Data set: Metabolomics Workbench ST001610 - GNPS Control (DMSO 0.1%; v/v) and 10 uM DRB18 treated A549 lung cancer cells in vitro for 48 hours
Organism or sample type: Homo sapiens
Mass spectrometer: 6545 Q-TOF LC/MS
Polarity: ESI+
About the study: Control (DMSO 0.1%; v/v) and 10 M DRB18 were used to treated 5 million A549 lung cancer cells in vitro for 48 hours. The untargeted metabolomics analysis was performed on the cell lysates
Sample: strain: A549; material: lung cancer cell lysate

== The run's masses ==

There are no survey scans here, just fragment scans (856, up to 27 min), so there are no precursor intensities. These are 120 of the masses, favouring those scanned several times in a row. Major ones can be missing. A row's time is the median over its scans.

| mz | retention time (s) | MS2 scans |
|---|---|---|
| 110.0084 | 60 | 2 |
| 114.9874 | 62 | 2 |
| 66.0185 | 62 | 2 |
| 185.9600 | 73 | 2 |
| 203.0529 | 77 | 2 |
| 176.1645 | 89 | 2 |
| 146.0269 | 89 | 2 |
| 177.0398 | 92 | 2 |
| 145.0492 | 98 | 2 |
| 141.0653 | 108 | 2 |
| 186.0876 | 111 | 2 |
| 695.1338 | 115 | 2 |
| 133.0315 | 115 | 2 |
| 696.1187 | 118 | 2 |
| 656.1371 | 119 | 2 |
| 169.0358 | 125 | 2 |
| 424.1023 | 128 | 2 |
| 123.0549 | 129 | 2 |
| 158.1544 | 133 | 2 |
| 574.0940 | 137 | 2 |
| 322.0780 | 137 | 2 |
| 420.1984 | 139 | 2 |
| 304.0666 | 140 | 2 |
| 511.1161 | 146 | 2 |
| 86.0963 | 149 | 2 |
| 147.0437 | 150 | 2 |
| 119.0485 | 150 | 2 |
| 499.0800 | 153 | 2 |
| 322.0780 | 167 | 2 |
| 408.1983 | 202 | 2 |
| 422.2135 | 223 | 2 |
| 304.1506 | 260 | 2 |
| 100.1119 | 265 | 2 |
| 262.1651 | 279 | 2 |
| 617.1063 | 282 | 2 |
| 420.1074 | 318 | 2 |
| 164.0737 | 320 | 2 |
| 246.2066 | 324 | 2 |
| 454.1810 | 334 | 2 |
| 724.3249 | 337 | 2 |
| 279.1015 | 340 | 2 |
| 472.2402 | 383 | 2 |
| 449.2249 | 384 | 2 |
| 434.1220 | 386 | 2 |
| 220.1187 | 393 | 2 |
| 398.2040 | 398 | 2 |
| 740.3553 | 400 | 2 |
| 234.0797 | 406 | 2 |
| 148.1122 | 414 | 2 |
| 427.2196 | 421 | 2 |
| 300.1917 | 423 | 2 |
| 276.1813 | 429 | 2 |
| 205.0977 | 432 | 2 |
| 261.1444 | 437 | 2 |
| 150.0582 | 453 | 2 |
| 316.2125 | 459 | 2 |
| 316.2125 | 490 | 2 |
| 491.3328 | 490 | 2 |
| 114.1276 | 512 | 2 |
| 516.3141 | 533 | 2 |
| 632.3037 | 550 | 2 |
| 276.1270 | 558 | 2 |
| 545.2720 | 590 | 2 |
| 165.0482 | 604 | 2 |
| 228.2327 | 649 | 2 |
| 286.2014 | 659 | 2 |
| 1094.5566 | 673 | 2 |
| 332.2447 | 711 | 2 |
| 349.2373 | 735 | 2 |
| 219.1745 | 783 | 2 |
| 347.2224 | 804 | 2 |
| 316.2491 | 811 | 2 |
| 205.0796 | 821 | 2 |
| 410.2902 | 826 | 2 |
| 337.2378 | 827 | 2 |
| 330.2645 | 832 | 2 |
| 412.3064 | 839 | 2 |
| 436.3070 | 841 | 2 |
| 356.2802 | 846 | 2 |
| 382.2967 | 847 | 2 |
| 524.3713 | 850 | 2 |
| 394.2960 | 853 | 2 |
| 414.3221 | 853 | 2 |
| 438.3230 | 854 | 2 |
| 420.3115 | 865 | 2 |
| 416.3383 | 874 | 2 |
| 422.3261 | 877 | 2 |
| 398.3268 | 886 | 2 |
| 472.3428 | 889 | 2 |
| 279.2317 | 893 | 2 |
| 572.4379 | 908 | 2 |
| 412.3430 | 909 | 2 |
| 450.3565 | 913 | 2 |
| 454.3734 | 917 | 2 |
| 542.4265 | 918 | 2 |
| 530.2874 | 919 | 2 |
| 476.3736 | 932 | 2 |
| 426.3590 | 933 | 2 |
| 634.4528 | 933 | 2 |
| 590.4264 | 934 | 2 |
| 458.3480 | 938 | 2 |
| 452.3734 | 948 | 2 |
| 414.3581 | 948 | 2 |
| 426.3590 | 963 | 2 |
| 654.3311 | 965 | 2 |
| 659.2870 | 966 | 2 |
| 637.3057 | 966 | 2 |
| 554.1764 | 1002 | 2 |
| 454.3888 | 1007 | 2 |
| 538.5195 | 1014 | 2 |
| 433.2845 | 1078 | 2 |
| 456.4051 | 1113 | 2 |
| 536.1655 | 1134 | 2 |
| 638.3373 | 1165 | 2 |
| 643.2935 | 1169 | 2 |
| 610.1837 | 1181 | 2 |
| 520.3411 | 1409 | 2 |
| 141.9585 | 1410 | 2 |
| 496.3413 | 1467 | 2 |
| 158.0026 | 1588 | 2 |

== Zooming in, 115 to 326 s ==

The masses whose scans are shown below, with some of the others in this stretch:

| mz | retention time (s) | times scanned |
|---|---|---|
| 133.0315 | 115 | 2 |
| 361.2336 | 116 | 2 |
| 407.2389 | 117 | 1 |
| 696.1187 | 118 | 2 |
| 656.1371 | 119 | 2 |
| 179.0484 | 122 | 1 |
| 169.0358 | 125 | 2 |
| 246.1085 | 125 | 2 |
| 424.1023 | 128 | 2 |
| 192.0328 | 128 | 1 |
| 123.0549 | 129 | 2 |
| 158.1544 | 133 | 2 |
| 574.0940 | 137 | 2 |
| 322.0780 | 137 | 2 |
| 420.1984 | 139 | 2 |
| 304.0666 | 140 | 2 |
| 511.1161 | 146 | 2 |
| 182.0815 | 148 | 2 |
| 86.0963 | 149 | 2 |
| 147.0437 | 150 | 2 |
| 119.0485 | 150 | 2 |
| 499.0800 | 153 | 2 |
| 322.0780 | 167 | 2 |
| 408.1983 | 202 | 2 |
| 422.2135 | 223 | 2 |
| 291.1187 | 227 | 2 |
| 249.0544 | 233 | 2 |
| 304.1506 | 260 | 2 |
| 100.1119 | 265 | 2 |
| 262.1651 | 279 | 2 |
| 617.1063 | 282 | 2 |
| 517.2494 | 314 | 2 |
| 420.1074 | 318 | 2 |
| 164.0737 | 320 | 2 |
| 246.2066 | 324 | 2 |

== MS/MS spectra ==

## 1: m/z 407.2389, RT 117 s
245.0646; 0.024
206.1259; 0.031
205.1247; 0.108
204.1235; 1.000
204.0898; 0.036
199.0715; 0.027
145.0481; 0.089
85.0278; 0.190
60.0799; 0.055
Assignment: Composition C18H35N2O8+; not identified further. Confidence 0.98.
Peak formulas, by exact mass:
m/z 204.1235 C9H18NO4+
m/z 85.0278 C4H5O2+
m/z 60.0799 C3H10N+

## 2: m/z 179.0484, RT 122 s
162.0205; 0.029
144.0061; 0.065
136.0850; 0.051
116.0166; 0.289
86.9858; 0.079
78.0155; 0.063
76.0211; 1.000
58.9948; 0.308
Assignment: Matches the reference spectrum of Cys-gly. Formula C5H10N2O3S, ion [M+H]+, structure NC(CS)C(=O)NCC(=O)O. No standard was run, so an isomer is possible. Class: Organic acids and derivatives > Carboxylic acids and derivatives.
Peak formulas, by exact mass:
m/z 116.0166 C4H6NOS+
m/z 76.0211 C2H6NS+
m/z 58.9948 C2H3S+

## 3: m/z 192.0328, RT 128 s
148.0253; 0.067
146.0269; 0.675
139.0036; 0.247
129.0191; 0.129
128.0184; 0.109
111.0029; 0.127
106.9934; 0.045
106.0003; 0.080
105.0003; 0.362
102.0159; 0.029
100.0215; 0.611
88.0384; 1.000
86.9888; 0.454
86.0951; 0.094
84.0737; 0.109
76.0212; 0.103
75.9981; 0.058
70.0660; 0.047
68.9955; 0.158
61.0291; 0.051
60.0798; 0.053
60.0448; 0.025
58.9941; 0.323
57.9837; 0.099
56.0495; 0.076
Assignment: Composition C6H10NO4S+; not identified further. Confidence 1.00. Likely class: Carboxylic acids and derivatives.
Peak formulas, by exact mass:
m/z 146.0269 C5H8NO2S+
m/z 105.0003 C3H5O2S+
m/z 100.0215 C4H6NS+
m/z 88.0384 C3H6NO2+
m/z 86.9888 C3H3OS+
m/z 76.0212 C2H6NS+
m/z 70.0660 C4H8N+
m/z 61.0291 C2H5O2+
m/z 60.0798 C3H10N+
m/z 58.9941 C2H3S+
m/z 56.0495 C3H6N+

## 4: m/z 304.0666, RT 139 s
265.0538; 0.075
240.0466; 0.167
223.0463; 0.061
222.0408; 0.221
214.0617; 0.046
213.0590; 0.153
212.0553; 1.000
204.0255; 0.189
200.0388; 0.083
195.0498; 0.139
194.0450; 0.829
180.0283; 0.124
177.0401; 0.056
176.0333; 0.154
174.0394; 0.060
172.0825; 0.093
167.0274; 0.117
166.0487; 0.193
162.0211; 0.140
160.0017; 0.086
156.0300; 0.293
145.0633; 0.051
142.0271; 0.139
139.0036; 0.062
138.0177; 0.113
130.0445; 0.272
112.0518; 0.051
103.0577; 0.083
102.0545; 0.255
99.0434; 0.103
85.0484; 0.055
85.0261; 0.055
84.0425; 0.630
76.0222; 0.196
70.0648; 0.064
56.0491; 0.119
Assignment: Composition C11H14NO9+; not identified further. Confidence 1.00. Likely class: Carboxylic acids and derivatives.
Peak formulas, by exact mass:
m/z 265.0538 C9H13O9+
m/z 212.0553 C9H10NO5+
m/z 204.0255 C7H8O7+•
m/z 200.0388 C4H10NO8+
m/z 194.0450 C9H8NO4+
m/z 180.0283 C8H6NO4+
m/z 177.0401 C6H9O6+
m/z 176.0333 C9H6NO3+
m/z 174.0394 C6H8NO5+
m/z 166.0487 C8H8NO3+
m/z 138.0177 C6H4NO3+
m/z 102.0545 C4H8NO2+
m/z 99.0434 C5H7O2+
m/z 70.0648 C4H8N+
m/z 56.0491 C3H6N+
Ranked candidates:
O=C(O)CCC(C(=O)O)N1C(=O)CC(O)(CC(=O)O)C1=O as [M+H]+: 0.17
O=C(O)CCC(NC(=O)CC(O)(CC(=O)O)C(=O)O)C(=O)O as [M+H-H2O]+: 0.07
something else: 0.76

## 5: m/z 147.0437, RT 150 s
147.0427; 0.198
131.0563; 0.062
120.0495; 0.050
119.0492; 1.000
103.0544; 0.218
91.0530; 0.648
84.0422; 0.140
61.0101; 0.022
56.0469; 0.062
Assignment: Composition C9H7O2+; not identified further. May be an in-source fragment. Confidence 1.00.
Peak formulas, by exact mass:
m/z 147.0427 precursor
m/z 119.0492 C8H7O+
m/z 103.0544 C8H7+
m/z 91.0530 C7H7+

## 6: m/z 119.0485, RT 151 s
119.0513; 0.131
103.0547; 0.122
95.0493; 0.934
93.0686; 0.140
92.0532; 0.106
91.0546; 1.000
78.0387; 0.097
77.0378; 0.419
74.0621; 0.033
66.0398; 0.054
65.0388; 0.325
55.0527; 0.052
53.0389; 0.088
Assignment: Composition C8H7O+; not identified further. May be an in-source fragment. Confidence 1.00.
Peak formulas, by exact mass:
m/z 91.0546 C7H7+
m/z 77.0378 C6H5+
m/z 65.0388 C5H5+
m/z 53.0389 C4H5+

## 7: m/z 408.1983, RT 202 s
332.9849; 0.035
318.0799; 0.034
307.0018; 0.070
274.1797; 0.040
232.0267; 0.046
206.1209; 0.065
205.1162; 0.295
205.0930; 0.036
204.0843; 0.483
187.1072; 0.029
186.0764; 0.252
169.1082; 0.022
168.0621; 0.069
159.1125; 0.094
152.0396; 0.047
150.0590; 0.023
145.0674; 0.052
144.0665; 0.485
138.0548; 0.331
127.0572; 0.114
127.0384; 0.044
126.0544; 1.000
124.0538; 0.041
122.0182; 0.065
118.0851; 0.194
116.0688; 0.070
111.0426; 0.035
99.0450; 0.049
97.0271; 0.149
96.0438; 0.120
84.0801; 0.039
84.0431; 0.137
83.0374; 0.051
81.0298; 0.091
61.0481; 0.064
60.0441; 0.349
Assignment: Ion C16H30N3O9+, likely [M+H]+ of C16H29N3O9; structure open. Confidence 0.97. Likely class: Organooxygen compounds.
Peak formulas, by exact mass:
m/z 186.0764 C8H12NO4+
m/z 168.0621 C3H10N3O5+
m/z 159.1125 C7H15N2O2+
m/z 138.0548 C7H8NO2+
m/z 127.0384 C6H7O3+
m/z 126.0544 C6H8NO2+
m/z 118.0851 C5H12NO2+
m/z 97.0271 C3H3N3O+•
m/z 96.0438 C5H6NO+
m/z 60.0441 C2H6NO+
Ranked candidates for C16H29N3O9 [M+H]+:
CC(=O)NC1C(OCC(N)C(=O)NC(C(=O)O)C(C)C)OC(CO)C(O)C1O (in silico): 0.20
something else: 0.80

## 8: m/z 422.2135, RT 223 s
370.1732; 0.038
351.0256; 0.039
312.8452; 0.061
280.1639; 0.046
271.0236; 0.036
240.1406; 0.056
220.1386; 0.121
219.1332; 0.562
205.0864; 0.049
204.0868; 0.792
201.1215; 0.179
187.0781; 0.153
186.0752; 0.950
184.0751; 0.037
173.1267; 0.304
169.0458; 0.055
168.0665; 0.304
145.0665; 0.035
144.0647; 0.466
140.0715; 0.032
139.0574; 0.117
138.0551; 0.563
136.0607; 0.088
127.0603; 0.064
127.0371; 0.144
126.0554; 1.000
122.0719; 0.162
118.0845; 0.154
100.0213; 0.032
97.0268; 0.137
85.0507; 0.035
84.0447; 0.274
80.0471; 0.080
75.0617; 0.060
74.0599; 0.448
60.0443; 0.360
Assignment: Ion C17H32N3O9+, likely [M+H]+ of C17H31N3O9; structure open. Confidence 0.91. Likely class: Organooxygen compounds.
Peak formulas, by exact mass:
m/z 280.1639 C14H22N3O3+
m/z 219.1332 C9H19N2O4+
m/z 205.0864 C12H13O3+
m/z 204.0868 C8H14NO5+
m/z 186.0752 C8H12NO4+
m/z 169.0458 C3H9N2O6+
m/z 144.0647 C6H10NO3+
m/z 138.0551 C7H8NO2+
m/z 136.0607 C4H10NO4+
m/z 127.0371 C4H5N3O2+•
m/z 126.0554 C6H8NO2+
m/z 122.0719 C6H8N3+
m/z 97.0268 C3H3N3O+•
m/z 84.0447 C4H6NO+
m/z 74.0599 C3H8NO+
m/z 60.0443 C2H6NO+
Ranked candidates for C17H31N3O9 [M+H]+:
CC(=O)NC1C(OC(C)C(N)C(=O)NC(C(=O)O)C(C)C)OC(CO)C(O)C1O (in silico): 0.17
something else: 0.83

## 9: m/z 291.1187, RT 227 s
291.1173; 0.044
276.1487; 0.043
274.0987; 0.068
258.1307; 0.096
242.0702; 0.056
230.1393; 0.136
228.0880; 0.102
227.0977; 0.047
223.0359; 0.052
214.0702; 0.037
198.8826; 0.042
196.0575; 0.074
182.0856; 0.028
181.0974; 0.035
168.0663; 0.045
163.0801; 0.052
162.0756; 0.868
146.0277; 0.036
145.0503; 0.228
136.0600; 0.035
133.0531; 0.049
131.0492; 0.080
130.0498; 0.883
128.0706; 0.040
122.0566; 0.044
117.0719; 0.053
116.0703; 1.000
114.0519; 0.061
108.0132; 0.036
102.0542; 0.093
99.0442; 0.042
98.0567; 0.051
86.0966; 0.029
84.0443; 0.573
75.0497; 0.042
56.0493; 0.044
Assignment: Ion C11H19N2O7+, likely [M+H]+ of C11H18N2O7; structure open. Confidence 0.95. Likely class: Carboxylic acids and derivatives.
Peak formulas, by exact mass:
m/z 291.1173 precursor
m/z 162.0756 C6H12NO4+
m/z 131.0492 C9H7O+
m/z 130.0498 C5H8NO3+
m/z 128.0706 C6H10NO2+
m/z 116.0703 C5H10NO2+
m/z 102.0542 C4H8NO2+
m/z 99.0442 C5H7O2+
m/z 84.0443 C4H6NO+
m/z 56.0493 C3H6N+
Ranked candidates for C11H18N2O7 [M+H]+:
COC(=O)CCC(NC(=O)CCC(N)C(=O)O)C(=O)O (in silico): 0.21
COC(=O)C(N)CCC(=O)NC(CCC(=O)O)C(=O)O: 0.03
something else: 0.76

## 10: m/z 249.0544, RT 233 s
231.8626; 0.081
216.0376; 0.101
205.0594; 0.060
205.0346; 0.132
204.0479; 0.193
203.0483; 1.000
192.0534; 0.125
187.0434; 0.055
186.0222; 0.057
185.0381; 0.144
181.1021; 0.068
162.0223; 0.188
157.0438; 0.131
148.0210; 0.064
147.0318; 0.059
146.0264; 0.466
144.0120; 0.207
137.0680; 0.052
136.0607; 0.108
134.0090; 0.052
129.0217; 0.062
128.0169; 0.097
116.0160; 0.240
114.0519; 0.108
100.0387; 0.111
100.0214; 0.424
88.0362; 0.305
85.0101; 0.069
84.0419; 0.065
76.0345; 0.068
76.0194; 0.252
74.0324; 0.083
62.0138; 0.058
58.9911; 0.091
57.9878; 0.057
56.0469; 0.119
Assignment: Ion C8H13N2O5S+, likely [M+H]+ of C8H12N2O5S; structure open. Confidence 0.91. Likely class: Carboxylic acids and derivatives.
Peak formulas, by exact mass:
m/z 203.0483 C7H11N2O3S+
m/z 186.0222 C7H8NO3S+
m/z 185.0381 C7H9N2O2S+
m/z 162.0223 C5H8NO3S+
m/z 146.0264 C5H8NO2S+
m/z 144.0120 C5H6NO2S+
m/z 136.0607 C4H10NO4+
m/z 134.0090 C3H4NO5+
m/z 128.0169 C5H6NOS+
m/z 116.0160 C4H6NOS+
m/z 100.0387 C4H6NO2+
m/z 100.0214 C4H6NS+
m/z 85.0101 C4H5S+
Ranked candidates for C8H12N2O5S [M+H]+:
CC1(C(=O)O)NC(C(=O)NCC(=O)O)CS1 (in silico): 0.17
O=C(O)CNC(=O)C1CSCC(C(=O)O)N1 (in silico): 0.03
something else: 0.80

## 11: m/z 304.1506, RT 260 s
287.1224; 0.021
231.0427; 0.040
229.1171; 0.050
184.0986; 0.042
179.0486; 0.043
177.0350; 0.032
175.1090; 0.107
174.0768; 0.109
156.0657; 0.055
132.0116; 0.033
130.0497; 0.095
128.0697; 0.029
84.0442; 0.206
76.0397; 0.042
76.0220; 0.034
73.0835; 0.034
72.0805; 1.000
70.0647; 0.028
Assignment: Ion C12H22N3O6+, likely [M+H]+ of C12H21N3O6; structure open. Confidence 0.98.
Peak formulas, by exact mass:
m/z 229.1171 C10H17N2O4+
m/z 175.1090 C10H13N3+•
m/z 174.0768 C7H12NO4+
m/z 156.0657 C7H10NO3+
m/z 130.0497 C5H8NO3+
m/z 84.0442 C4H6NO+
m/z 76.0397 C2H6NO2+
m/z 72.0805 C4H10N+
Ranked candidates for C12H21N3O6 [M+H]+:
gamma-Glu-Val-Gly, CC(C)C(NC(=O)CCC(N)C(=O)O)C(=O)NCC(=O)O: 0.11
something else: 0.89

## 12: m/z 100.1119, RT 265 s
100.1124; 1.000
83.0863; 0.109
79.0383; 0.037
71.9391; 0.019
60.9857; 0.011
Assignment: Composition C6H14N+; not identified further. Confidence 0.92.
Peak formulas, by exact mass:
m/z 100.1124 precursor
m/z 83.0863 C6H11+

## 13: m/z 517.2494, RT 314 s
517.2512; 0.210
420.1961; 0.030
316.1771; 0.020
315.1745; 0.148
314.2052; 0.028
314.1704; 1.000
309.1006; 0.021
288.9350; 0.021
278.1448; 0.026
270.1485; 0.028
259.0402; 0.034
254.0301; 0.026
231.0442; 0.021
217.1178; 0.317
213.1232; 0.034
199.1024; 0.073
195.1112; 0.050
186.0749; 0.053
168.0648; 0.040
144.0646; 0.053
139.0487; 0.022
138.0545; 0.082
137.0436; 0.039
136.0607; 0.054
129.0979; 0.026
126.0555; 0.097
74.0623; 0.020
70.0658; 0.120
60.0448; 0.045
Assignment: Ion C22H37N4O10+, likely [M+H]+ of C22H36N4O10; structure open. Confidence 0.96. Likely class: Polypeptides.
Peak formulas, by exact mass:
m/z 517.2512 precursor
m/z 314.1704 C14H24N3O5+
m/z 217.1178 C9H17N2O4+
m/z 199.1024 C4H15N4O5+
m/z 195.1112 C10H15N2O2+
m/z 186.0749 C8H12NO4+
m/z 144.0646 C6H10NO3+
m/z 138.0545 C7H8NO2+
m/z 136.0607 C4H10NO4+
m/z 126.0555 C6H8NO2+
m/z 70.0658 C4H8N+
m/z 60.0448 C2H6NO+
Ranked candidates for C22H36N4O10 [M+H]+:
CC(=O)NC1C(OC(C)C(NC(=O)C2CCCN2C(=O)C2CCCN2)C(=O)O)OC(CO)C(O)C1O (in silico): 0.22
something else: 0.78

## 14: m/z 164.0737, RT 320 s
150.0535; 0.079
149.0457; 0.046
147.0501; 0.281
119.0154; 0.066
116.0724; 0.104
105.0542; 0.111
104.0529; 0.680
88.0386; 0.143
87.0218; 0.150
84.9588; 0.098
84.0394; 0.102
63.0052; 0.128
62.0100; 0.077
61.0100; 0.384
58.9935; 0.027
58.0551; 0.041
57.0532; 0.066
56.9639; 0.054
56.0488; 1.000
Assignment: Tentative composition C6H14NO2S+. This spectrum alone may not be enough to confirm it. Confidence 0.53.
Peak formulas, by exact mass:
m/z 119.0154 C4H7O2S+
m/z 104.0529 C4H10NS+
m/z 88.0386 C3H6NO2+
m/z 61.0100 C2H5S+
m/z 56.0488 C3H6N+

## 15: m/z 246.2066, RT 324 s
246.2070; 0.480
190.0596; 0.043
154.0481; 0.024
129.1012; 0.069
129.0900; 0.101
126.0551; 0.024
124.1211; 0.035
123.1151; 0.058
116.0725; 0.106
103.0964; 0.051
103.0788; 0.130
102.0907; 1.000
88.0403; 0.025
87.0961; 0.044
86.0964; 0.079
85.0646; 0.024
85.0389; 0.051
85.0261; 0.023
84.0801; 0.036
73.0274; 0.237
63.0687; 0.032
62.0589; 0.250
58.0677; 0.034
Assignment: Tentatively CC1(C)CC(OCCO)CC(C)(C)N1CCO (C13H27NO3, [M+H]+). Confidence 0.70.
Peak formulas, by exact mass:
m/z 246.2070 precursor
m/z 129.0900 C7H13O2+
m/z 102.0907 C5H12NO+
m/z 86.0964 C5H12N+
m/z 73.0274 C3H5O2+
m/z 62.0589 C2H8NO+
Ranked candidates for C13H27NO3 [M+H]+:
CC1(C)CC(OCCO)CC(C)(C)N1CCO: 0.70
1,3-bis(2-hydroxyethyl)-2,2,6,6-tetramethylpiperidin-4-ol, CC1(C)CC(O)C(CCO)C(C)(C)N1CCO: 0.03
something else: 0.27

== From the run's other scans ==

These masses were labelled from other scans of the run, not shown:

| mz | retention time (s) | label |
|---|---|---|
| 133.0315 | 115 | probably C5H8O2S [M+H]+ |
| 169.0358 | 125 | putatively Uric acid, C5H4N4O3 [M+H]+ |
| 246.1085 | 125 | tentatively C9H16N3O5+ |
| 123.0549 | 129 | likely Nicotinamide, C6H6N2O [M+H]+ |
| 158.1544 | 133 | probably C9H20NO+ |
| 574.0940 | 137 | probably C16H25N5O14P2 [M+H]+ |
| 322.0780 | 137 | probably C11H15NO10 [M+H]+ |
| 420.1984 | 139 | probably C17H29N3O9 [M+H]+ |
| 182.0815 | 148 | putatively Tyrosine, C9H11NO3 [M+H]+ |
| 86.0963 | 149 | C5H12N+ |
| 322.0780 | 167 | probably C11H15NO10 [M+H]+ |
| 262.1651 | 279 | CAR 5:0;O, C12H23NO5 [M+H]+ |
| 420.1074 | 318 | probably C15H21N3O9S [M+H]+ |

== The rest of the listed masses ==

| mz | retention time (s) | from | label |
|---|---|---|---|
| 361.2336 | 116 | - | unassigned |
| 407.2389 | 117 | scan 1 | C18H35N2O8+ |
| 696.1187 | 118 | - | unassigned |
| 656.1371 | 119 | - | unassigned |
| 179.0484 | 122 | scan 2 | putatively Cys-gly, C5H10N2O3S [M+H]+ |
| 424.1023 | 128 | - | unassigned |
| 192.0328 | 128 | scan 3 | C6H10NO4S+ |
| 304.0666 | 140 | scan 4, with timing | probably [M+H-H2O]+ of the molecule that gives 322.0780 (C11H15NO10) |
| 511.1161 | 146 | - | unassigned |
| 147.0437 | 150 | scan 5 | C9H7O2+ |
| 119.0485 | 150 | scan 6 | C8H7O+ |
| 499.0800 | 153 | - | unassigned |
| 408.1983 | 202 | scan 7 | probably C16H29N3O9 [M+H]+ |
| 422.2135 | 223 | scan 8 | probably C17H31N3O9 [M+H]+ |
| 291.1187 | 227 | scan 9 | probably C11H18N2O7 [M+H]+ |
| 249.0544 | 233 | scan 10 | probably C8H12N2O5S [M+H]+ |
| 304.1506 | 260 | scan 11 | probably C12H21N3O6 [M+H]+ |
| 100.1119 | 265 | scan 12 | C6H14N+ |
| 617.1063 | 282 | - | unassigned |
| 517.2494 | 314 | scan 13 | probably C22H36N4O10 [M+H]+ |
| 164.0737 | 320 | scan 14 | tentatively C6H14NO2S+ |
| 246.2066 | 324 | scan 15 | tentatively CC1(C)CC(OCCO)CC(C)(C)N1CCO, C13H27NO3 [M+H]+, usually a lab contaminant |

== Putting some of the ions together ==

- At 137 s, 2 masses probably come from one molecule, C11H15NO10: 322.0780 [M+H]+ and 304.0666 [M+H-H2O]+.